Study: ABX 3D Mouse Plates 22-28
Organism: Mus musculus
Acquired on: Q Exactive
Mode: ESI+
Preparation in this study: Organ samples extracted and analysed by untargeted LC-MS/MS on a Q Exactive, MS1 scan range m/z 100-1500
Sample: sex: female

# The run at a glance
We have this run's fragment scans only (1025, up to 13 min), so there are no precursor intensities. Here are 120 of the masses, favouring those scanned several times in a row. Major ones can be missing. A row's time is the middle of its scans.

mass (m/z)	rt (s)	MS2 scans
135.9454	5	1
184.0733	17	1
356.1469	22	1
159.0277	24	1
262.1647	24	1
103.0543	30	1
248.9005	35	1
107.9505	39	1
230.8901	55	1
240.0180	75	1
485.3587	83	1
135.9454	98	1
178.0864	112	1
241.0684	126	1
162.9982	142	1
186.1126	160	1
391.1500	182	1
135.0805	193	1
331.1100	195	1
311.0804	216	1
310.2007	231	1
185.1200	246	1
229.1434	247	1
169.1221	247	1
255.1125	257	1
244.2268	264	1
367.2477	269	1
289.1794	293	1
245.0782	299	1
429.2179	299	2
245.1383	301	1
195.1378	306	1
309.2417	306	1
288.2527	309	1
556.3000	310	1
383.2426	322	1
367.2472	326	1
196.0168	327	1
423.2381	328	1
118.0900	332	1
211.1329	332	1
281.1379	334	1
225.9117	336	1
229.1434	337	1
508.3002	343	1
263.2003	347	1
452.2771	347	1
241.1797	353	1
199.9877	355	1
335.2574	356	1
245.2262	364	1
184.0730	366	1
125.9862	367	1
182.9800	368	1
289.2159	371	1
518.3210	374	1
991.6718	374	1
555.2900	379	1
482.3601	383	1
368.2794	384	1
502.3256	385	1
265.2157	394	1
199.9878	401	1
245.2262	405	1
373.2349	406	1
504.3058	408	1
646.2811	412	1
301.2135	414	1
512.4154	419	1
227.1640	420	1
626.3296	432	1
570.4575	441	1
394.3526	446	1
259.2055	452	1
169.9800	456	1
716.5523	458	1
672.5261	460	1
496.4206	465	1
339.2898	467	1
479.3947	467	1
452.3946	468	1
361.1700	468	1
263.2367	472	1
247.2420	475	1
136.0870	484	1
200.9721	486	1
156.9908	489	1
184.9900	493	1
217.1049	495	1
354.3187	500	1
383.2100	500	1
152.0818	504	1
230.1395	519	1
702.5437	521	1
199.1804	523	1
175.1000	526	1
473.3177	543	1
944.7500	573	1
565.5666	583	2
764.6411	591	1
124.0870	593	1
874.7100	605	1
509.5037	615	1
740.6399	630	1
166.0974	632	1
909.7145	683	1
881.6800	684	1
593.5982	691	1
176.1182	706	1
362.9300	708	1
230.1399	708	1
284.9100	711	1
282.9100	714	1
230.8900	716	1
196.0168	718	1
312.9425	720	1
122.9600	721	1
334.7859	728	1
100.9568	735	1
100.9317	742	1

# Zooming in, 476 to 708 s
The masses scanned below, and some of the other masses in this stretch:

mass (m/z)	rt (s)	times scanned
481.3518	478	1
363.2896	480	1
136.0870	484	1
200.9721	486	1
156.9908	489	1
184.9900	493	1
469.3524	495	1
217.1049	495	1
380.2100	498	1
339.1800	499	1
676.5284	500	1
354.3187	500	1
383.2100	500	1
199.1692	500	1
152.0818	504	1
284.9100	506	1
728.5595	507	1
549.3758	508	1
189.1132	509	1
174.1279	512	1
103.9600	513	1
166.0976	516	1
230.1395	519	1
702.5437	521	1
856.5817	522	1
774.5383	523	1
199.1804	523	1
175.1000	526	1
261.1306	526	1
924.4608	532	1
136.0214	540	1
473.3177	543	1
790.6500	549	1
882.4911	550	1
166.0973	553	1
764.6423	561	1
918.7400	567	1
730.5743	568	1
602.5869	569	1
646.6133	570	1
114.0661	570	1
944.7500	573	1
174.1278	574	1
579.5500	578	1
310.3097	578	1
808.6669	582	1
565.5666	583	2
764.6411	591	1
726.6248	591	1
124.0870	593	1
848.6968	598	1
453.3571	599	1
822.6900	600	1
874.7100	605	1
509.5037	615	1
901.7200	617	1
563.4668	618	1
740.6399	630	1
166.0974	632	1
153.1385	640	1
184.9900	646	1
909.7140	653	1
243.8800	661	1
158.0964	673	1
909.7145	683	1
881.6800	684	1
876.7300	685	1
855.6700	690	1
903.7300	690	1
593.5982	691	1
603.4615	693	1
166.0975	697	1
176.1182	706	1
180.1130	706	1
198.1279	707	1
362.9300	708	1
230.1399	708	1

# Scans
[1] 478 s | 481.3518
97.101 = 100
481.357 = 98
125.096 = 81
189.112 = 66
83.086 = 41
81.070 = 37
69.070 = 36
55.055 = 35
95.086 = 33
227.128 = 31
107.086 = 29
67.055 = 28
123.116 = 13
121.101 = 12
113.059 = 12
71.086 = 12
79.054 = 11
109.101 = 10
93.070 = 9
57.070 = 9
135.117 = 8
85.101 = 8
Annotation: Candidate ion formulas, none certain: C28H49O6+ 0.88. The first would be C28H48O6 as [M+H]+. If C28H49O6+: assigned ions: 227.128 C12H19O4+, 189.112 C9H17O4+, 135.117 C10H15+, 125.096 C8H13O+, 123.116 C9H15+, 121.101 C9H13+, 113.059 C6H9O2+, 109.101 C8H13+, 107.086 C8H11+, 97.101 C7H13+, 95.086 C7H11+, 93.070 C7H9+, 85.101 C6H13+, 83.086 C6H11+, 81.070 C6H9+, 79.054 C6H7+, 71.086 C5H11+, 69.070 C5H9+, 67.055 C5H7+, 57.070 C4H9+, 55.055 C4H7+. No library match.

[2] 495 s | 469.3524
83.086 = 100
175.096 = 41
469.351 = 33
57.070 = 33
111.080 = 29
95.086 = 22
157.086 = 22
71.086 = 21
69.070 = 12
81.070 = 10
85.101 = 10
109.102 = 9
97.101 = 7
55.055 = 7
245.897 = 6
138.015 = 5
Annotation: Best ion formula, uncertain: C27H49O6+.
Peak formulas, by exact mass: 469.351: precursor; 175.096: C8H15O4+; 157.086: C8H13O3+; 111.080: C7H11O+; 109.102: C8H13+; 97.101: C7H13+; 95.086: C7H11+; 85.101: C6H13+; 83.086: C6H11+; 81.070: C6H9+; 71.086: C5H11+; 69.070: C5H9+; 57.070: C4H9+; 55.055: C4H7+

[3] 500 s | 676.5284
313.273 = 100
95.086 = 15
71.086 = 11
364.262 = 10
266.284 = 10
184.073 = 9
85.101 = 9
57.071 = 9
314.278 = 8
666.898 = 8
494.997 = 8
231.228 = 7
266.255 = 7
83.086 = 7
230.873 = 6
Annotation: Composition C37H75NO7P+; not identified further. Likely class: Glycerophospholipids.
Peak formulas, by exact mass: 313.273: C19H37O3+; 266.284: C18H36N+; 184.073: C5H15NO4P+; 95.086: C7H11+; 85.101: C6H13+; 83.086: C6H11+; 71.086: C5H11+; 57.071: C4H9+

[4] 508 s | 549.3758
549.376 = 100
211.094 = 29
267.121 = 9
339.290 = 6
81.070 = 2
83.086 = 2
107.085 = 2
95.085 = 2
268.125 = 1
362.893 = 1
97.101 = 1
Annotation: Best ion formula, uncertain: C30H54NaO7+.
Peak formulas, by exact mass: 549.376: precursor; 339.290: C21H39O3+; 267.121: C12H20NaO5+; 211.094: C9H16NaO4+; 107.085: C8H11+; 97.101: C7H13+; 95.085: C7H11+; 83.086: C6H11+; 81.070: C6H9+

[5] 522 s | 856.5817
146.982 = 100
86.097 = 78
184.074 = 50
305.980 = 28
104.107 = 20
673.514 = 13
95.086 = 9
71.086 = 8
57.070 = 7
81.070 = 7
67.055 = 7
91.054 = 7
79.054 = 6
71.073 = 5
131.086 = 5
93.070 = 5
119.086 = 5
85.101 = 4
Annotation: Lipid PC 40:6 (C48H84NO8P, [M+Na]+); chains and positions are not fixed.
Peak formulas, by exact mass: 146.982: C2H5NaO4P+; 131.086: C10H11+; 119.086: C9H11+; 104.107: C5H14NO+; 95.086: C7H11+; 93.070: C7H9+; 91.054: C7H7+; 86.097: C5H12N+; 85.101: C6H13+; 81.070: C6H9+; 79.054: C6H7+; 71.086: C5H11+; 67.055: C5H7+; 57.070: C4H9+

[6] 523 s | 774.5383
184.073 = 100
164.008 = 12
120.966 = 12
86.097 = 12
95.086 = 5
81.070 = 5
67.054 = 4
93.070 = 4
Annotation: Best ion formula, uncertain: C45H77NO7P+. This ion alone may not settle the call.
Peak formulas, by exact mass: 184.073: C5H15NO4P+; 95.086: C7H11+; 93.070: C7H9+; 86.097: C5H12N+; 81.070: C6H9+; 67.054: C5H7+

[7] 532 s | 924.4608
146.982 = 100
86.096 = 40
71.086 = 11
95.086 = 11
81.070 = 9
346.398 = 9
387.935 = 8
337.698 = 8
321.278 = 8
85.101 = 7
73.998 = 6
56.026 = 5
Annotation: Low-mass fragments fit 95.086 C7H11+, 86.096 C5H12N+, 85.101 C6H13+, 81.070 C6H9+, 71.086 C5H11+. No formula scored well. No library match.

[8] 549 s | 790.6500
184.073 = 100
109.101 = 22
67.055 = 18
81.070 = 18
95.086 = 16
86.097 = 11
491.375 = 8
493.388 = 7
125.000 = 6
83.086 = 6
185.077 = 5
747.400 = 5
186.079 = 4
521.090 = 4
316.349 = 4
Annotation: Low-mass fragments fit 109.101 C8H13+, 95.086 C7H11+, 86.097 C5H12N+, 83.086 C6H11+, 81.070 C6H9+, 67.055 C5H7+. No formula scored well. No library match.

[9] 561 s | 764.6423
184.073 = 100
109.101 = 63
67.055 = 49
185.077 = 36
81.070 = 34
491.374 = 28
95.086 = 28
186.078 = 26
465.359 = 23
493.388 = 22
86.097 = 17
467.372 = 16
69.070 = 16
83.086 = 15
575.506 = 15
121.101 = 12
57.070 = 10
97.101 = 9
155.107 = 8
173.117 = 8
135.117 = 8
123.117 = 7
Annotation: Low-mass fragments fit 173.117 C9H17O3+, 155.107 C9H15O2+, 135.117 C10H15+, 123.117 C9H15+, 121.101 C9H13+, 109.101 C8H13+, 97.101 C7H13+, 95.086 C7H11+, 86.097 C5H12N+, 83.086 C6H11+, 81.070 C6H9+, 69.070 C5H9+, 67.055 C5H7+, 57.070 C4H9+. No formula scored well. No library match.

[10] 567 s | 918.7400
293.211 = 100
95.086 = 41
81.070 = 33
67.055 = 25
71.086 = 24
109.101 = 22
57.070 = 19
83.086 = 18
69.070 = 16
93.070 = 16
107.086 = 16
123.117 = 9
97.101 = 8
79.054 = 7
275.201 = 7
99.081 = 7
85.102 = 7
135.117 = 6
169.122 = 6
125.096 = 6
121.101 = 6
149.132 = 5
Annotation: Best ion formula, uncertain: C55H100NO9+.
Peak formulas, by exact mass: 293.211: C18H29O3+; 275.201: C18H27O2+; 169.122: C10H17O2+; 149.132: C11H17+; 135.117: C10H15+; 125.096: C8H13O+; 123.117: C9H15+; 121.101: C9H13+; 109.101: C8H13+; 107.086: C8H11+; 99.081: C6H11O+; 97.101: C7H13+; 95.086: C7H11+; 93.070: C7H9+; 85.102: C6H13+; 83.086: C6H11+; 81.070: C6H9+; 79.054: C6H7+; 71.086: C5H11+; 69.070: C5H9+; 67.055: C5H7+; 57.070: C4H9+

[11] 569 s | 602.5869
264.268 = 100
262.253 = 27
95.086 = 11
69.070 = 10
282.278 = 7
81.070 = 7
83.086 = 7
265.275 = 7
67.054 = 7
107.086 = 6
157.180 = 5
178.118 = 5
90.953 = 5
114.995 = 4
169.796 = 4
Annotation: Level 3: Cer 18:1;O2/22:1 | C40H77NO3 | [M+H-H2O]+.
Peak formulas, by exact mass: 282.278: C18H36NO+; 264.268: C18H34N+; 262.253: C18H32N+; 107.086: C8H11+; 95.086: C7H11+; 83.086: C6H11+; 81.070: C6H9+; 69.070: C5H9+; 67.054: C5H7+

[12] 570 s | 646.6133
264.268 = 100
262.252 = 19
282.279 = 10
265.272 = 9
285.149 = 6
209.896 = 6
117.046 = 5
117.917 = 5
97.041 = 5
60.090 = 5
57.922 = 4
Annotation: [M+H]+ of Cer 18:1;O2/24:2, C42H79NO3 (rule-based lipid annotation). Double-bond positions are not determined.
Peak formulas, by exact mass: 282.279: C18H36NO+; 264.268: C18H34N+; 262.252: C18H32N+

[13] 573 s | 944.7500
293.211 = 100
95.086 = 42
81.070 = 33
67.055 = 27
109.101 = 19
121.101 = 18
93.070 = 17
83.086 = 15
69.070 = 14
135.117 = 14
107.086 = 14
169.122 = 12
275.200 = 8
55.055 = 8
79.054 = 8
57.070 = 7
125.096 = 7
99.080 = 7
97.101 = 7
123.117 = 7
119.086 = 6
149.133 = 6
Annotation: Low-mass fragments fit 149.133 C11H17+, 135.117 C10H15+, 123.117 C9H15+, 121.101 C9H13+, 119.086 C9H11+, 109.101 C8H13+, 107.086 C8H11+, 99.080 C6H11O+, 97.101 C7H13+, 95.086 C7H11+, 93.070 C7H9+, 83.086 C6H11+, 81.070 C6H9+, 79.054 C6H7+, 69.070 C5H9+, 67.055 C5H7+, 57.070 C4H9+, 55.055 C4H7+. No formula scored well. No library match.

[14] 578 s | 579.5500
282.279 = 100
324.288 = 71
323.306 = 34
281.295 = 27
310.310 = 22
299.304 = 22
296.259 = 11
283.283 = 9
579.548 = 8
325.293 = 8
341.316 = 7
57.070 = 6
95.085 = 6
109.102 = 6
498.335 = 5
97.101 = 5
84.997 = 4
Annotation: Low-mass fragments fit 109.102 C8H13+, 97.101 C7H13+, 95.085 C7H11+, 57.070 C4H9+. No formula scored well. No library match.

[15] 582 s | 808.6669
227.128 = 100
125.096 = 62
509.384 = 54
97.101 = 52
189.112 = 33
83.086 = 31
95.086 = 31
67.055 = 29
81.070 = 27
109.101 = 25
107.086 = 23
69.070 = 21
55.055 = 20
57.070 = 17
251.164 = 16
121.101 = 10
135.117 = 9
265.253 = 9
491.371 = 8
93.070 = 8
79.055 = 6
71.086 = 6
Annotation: Best ion formula, uncertain: C48H90NO8+.
Peak formulas, by exact mass: 509.384: C30H53O6+; 491.371: C30H51O5+; 265.253: C18H33O+; 251.164: C15H23O3+; 227.128: C12H19O4+; 189.112: C9H17O4+; 135.117: C10H15+; 125.096: C8H13O+; 121.101: C9H13+; 109.101: C8H13+; 107.086: C8H11+; 97.101: C7H13+; 95.086: C7H11+; 93.070: C7H9+; 83.086: C6H11+; 81.070: C6H9+; 79.055: C6H7+; 71.086: C5H11+; 69.070: C5H9+; 67.055: C5H7+; 57.070: C4H9+; 55.055: C4H7+

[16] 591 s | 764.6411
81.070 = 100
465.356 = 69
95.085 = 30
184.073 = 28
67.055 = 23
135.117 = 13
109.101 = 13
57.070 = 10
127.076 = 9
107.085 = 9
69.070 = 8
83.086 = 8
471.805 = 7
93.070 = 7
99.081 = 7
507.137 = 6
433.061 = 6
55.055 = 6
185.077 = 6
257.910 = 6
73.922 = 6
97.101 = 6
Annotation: Low-mass fragments fit 135.117 C10H15+, 127.076 C7H11O2+, 109.101 C8H13+, 107.085 C8H11+, 99.081 C6H11O+, 97.101 C7H13+, 95.085 C7H11+, 93.070 C7H9+, 83.086 C6H11+, 81.070 C6H9+, 69.070 C5H9+, 67.055 C5H7+, 57.070 C4H9+, 55.055 C4H7+. No formula scored well. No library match.

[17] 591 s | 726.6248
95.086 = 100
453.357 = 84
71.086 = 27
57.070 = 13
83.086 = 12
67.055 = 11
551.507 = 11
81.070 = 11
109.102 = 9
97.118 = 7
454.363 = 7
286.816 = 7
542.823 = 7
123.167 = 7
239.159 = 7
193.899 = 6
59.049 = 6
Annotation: Best ion formula, uncertain: C43H84NO7+.
Peak formulas, by exact mass: 453.357: C27H49O5+; 109.102: C8H13+; 95.086: C7H11+; 83.086: C6H11+; 81.070: C6H9+; 71.086: C5H11+; 67.055: C5H7+; 59.049: C3H7O+; 57.070: C4H9+

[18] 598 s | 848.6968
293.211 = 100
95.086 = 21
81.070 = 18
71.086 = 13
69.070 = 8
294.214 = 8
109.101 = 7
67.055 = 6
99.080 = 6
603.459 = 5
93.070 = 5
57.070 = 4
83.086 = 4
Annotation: Low-mass fragments fit 109.101 C8H13+, 95.086 C7H11+, 81.070 C6H9+, 71.086 C5H11+, 69.070 C5H9+, 67.055 C5H7+. No formula scored well. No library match.

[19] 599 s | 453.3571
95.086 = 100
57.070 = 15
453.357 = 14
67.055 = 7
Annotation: Composition C27H49O5+; not identified further.
Peak formulas, by exact mass: 453.357: precursor; 95.086: C7H11+; 67.055: C5H7+; 57.070: C4H9+

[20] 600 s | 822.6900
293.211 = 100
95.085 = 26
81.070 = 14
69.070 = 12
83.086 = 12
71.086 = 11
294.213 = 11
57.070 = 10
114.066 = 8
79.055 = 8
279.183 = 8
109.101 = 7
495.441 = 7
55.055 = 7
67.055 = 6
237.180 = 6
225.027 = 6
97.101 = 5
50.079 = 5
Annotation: Low-mass fragments fit 114.066 C4H8N3O+, 109.101 C8H13+, 97.101 C7H13+, 95.085 C7H11+, 83.086 C6H11+, 81.070 C6H9+, 79.055 C6H7+, 71.086 C5H11+, 69.070 C5H9+, 67.055 C5H7+, 57.070 C4H9+, 55.055 C4H7+. No formula scored well. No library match.

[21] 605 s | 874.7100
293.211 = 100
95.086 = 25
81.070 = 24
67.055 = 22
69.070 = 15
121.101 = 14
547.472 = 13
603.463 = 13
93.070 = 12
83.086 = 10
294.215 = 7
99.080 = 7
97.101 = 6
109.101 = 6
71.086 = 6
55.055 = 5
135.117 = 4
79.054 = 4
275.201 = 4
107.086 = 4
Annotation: Best ion formula, uncertain: C53H96NO8+. This spectrum alone may not be enough to confirm it.
Peak formulas, by exact mass: 603.463: C37H63O6+; 547.472: C35H63O4+; 293.211: C18H29O3+; 275.201: C18H27O2+; 135.117: C10H15+; 121.101: C9H13+; 109.101: C8H13+; 107.086: C8H11+; 99.080: C6H11O+; 97.101: C7H13+; 95.086: C7H11+; 93.070: C7H9+; 83.086: C6H11+; 81.070: C6H9+; 79.054: C6H7+; 71.086: C5H11+; 69.070: C5H9+; 67.055: C5H7+; 55.055: C4H7+

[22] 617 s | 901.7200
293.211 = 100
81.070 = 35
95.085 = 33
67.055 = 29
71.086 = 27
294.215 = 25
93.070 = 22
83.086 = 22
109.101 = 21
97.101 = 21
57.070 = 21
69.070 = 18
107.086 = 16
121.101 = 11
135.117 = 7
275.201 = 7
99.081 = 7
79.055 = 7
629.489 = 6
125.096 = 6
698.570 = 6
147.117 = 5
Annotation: Best ion formula, uncertain: C57H98NaO6+.
Peak formulas, by exact mass: 629.489: C41H66NaO3+; 293.211: C18H29O3+; 275.201: C18H27O2+; 147.117: C11H15+; 135.117: C10H15+; 125.096: C8H13O+; 121.101: C9H13+; 109.101: C8H13+; 107.086: C8H11+; 99.081: C6H11O+; 97.101: C7H13+; 95.085: C7H11+; 93.070: C7H9+; 83.086: C6H11+; 81.070: C6H9+; 79.055: C6H7+; 71.086: C5H11+; 69.070: C5H9+; 67.055: C5H7+; 57.070: C4H9+

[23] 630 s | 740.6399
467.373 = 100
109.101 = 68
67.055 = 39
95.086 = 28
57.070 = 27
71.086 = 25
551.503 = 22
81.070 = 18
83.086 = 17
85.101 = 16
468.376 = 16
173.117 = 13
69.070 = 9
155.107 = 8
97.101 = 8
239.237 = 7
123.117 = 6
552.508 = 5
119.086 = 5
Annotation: Best ion formula, uncertain: C44H86NO7+.
Peak formulas, by exact mass: 551.503: C35H67O4+; 467.373: C28H51O5+; 239.237: C16H31O+; 173.117: C9H17O3+; 155.107: C9H15O2+; 123.117: C9H15+; 119.086: C9H11+; 109.101: C8H13+; 97.101: C7H13+; 95.086: C7H11+; 85.101: C6H13+; 83.086: C6H11+; 81.070: C6H9+; 71.086: C5H11+; 69.070: C5H9+; 67.055: C5H7+; 57.070: C4H9+

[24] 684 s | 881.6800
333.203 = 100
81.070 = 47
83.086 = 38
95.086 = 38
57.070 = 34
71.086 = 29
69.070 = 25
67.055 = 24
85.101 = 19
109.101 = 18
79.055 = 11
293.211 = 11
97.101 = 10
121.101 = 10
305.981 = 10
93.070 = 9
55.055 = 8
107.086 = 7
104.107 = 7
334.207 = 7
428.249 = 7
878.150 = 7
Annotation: Low-mass fragments fit 121.101 C9H13+, 109.101 C8H13+, 107.086 C8H11+, 104.107 C5H14NO+, 97.101 C7H13+, 95.086 C7H11+, 93.070 C7H9+, 85.101 C6H13+, 83.086 C6H11+, 81.070 C6H9+, 79.055 C6H7+, 71.086 C5H11+, 69.070 C5H9+, 67.055 C5H7+, 57.070 C4H9+, 55.055 C4H7+. No formula scored well. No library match.

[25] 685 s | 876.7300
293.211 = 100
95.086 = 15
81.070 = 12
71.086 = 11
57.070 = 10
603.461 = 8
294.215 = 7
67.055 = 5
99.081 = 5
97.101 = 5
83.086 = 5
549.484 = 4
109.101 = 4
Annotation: Best ion formula, uncertain: C53H98NO8+.
Peak formulas, by exact mass: 603.461: C37H63O6+; 293.211: C18H29O3+; 109.101: C8H13+; 99.081: C6H11O+; 97.101: C7H13+; 95.086: C7H11+; 83.086: C6H11+; 81.070: C6H9+; 71.086: C5H11+; 67.055: C5H7+; 57.070: C4H9+

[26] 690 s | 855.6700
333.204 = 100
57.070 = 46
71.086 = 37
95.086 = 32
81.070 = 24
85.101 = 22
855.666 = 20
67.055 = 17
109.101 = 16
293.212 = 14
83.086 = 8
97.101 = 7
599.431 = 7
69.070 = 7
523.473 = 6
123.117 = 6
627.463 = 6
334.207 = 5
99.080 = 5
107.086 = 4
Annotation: Low-mass fragments fit 123.117 C9H15+, 109.101 C8H13+, 97.101 C7H13+, 95.086 C7H11+, 85.101 C6H13+, 83.086 C6H11+, 81.070 C6H9+, 71.086 C5H11+, 69.070 C5H9+, 67.055 C5H7+, 57.070 C4H9+. No formula scored well. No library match.

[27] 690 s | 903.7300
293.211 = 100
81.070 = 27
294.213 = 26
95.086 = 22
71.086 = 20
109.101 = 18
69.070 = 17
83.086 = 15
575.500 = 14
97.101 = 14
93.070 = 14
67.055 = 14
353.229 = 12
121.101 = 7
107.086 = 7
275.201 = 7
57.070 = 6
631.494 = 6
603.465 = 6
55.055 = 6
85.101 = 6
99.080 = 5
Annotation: Low-mass fragments fit 121.101 C9H13+, 109.101 C8H13+, 107.086 C8H11+, 97.101 C7H13+, 95.086 C7H11+, 93.070 C7H9+, 85.101 C6H13+, 83.086 C6H11+, 81.070 C6H9+, 71.086 C5H11+, 69.070 C5H9+, 67.055 C5H7+, 57.070 C4H9+, 55.055 C4H7+. No formula scored well. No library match.

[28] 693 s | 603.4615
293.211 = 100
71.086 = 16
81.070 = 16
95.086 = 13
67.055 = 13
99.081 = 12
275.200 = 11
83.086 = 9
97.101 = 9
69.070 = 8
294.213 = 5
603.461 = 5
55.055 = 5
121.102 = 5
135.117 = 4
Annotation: Candidate ion formulas, none certain: C37H63O6+ 0.86. The first would be C37H62O6 as [M+H]+. If C37H63O6+: assigned ions: 293.211 C18H29O3+, 275.200 C18H27O2+, 135.117 C10H15+, 121.102 C9H13+, 99.081 C6H11O+, 97.101 C7H13+, 95.086 C7H11+, 83.086 C6H11+, 81.070 C6H9+, 71.086 C5H11+, 69.070 C5H9+, 67.055 C5H7+, 55.055 C4H7+. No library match.

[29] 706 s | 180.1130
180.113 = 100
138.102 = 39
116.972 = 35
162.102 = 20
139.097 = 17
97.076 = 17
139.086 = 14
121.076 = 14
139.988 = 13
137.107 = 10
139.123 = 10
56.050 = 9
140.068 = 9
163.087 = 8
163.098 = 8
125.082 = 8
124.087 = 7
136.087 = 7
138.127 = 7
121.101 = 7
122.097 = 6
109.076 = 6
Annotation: Composition C9H14N3O+; not identified further.
Peak formulas, by exact mass: 180.113: precursor; 163.087: C9H11N2O+ loss of NH3; 162.102: C9H12N3+ loss of H2O; 139.086: C7H11N2O+ loss of C2H3N; 138.102: C7H12N3+ loss of C2H2O; 137.107: C8H13N2+ loss of HNCO; 136.087: C7H10N3+ loss of C2H4O; 124.087: C6H10N3+ loss of C3H4O; 122.097: C8H12N+ loss of CH2N2O; 121.076: C7H9N2+ loss of C2H5NO; 109.076: C6H9N2+ loss of C3H5NO; 97.076: C5H9N2+ loss of C4H5NO; 56.050: C3H6N+

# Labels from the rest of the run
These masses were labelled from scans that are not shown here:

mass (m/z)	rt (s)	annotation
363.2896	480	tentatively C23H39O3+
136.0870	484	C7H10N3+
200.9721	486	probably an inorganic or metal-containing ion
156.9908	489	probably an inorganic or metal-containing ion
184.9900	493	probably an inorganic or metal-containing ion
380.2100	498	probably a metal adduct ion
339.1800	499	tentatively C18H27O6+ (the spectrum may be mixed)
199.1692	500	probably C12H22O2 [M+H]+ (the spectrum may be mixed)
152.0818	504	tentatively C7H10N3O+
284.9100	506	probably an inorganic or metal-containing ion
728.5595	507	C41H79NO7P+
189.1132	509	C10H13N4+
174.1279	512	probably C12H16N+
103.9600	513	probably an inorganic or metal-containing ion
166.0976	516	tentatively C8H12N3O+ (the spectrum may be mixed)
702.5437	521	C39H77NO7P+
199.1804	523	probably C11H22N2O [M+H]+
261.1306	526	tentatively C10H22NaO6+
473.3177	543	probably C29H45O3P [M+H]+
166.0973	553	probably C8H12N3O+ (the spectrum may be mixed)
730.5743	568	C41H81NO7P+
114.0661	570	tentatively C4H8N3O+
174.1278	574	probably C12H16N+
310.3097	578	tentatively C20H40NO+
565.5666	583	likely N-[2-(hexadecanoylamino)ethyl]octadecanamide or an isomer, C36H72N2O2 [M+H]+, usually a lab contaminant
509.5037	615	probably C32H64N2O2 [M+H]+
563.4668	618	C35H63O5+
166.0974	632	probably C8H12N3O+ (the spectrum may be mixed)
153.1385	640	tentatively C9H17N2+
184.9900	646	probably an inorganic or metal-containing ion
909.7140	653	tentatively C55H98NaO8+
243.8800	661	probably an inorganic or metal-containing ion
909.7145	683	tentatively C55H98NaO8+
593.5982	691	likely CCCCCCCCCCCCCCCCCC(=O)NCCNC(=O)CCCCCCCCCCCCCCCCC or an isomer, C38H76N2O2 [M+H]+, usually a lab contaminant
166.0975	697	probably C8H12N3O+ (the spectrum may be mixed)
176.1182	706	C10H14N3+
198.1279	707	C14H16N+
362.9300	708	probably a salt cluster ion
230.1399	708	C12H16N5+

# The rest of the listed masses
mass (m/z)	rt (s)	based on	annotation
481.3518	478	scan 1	unassigned
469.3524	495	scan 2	tentatively C27H49O6+
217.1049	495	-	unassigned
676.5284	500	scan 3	C37H75NO7P+
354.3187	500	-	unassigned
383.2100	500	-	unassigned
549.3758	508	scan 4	tentatively C30H54NaO7+
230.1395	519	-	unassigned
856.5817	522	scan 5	PC 40:6, C48H84NO8P [M+Na]+
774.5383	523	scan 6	tentatively C45H77NO7P+
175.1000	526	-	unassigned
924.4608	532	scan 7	unassigned
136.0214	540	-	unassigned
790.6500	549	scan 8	unassigned
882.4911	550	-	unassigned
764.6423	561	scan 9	unassigned
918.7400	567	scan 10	tentatively C55H100NO9+
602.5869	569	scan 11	Cer 18:1;O2/22:1, C40H77NO3 [M+H-H2O]+
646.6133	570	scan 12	Cer 18:1;O2/24:2, C42H79NO3 [M+H]+
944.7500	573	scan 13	unassigned
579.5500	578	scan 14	unassigned
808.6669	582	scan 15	tentatively C48H90NO8+
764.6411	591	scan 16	unassigned
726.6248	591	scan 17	tentatively C43H84NO7+
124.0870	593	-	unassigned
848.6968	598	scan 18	unassigned
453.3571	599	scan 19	C27H49O5+
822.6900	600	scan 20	unassigned
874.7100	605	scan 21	tentatively C53H96NO8+
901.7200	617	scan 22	tentatively C57H98NaO6+
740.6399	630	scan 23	tentatively C44H86NO7+
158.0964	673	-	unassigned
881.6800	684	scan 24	unassigned
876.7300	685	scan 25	tentatively C53H98NO8+
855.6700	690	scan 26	unassigned
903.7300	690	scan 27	unassigned
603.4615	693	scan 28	unassigned
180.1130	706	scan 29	C9H14N3O+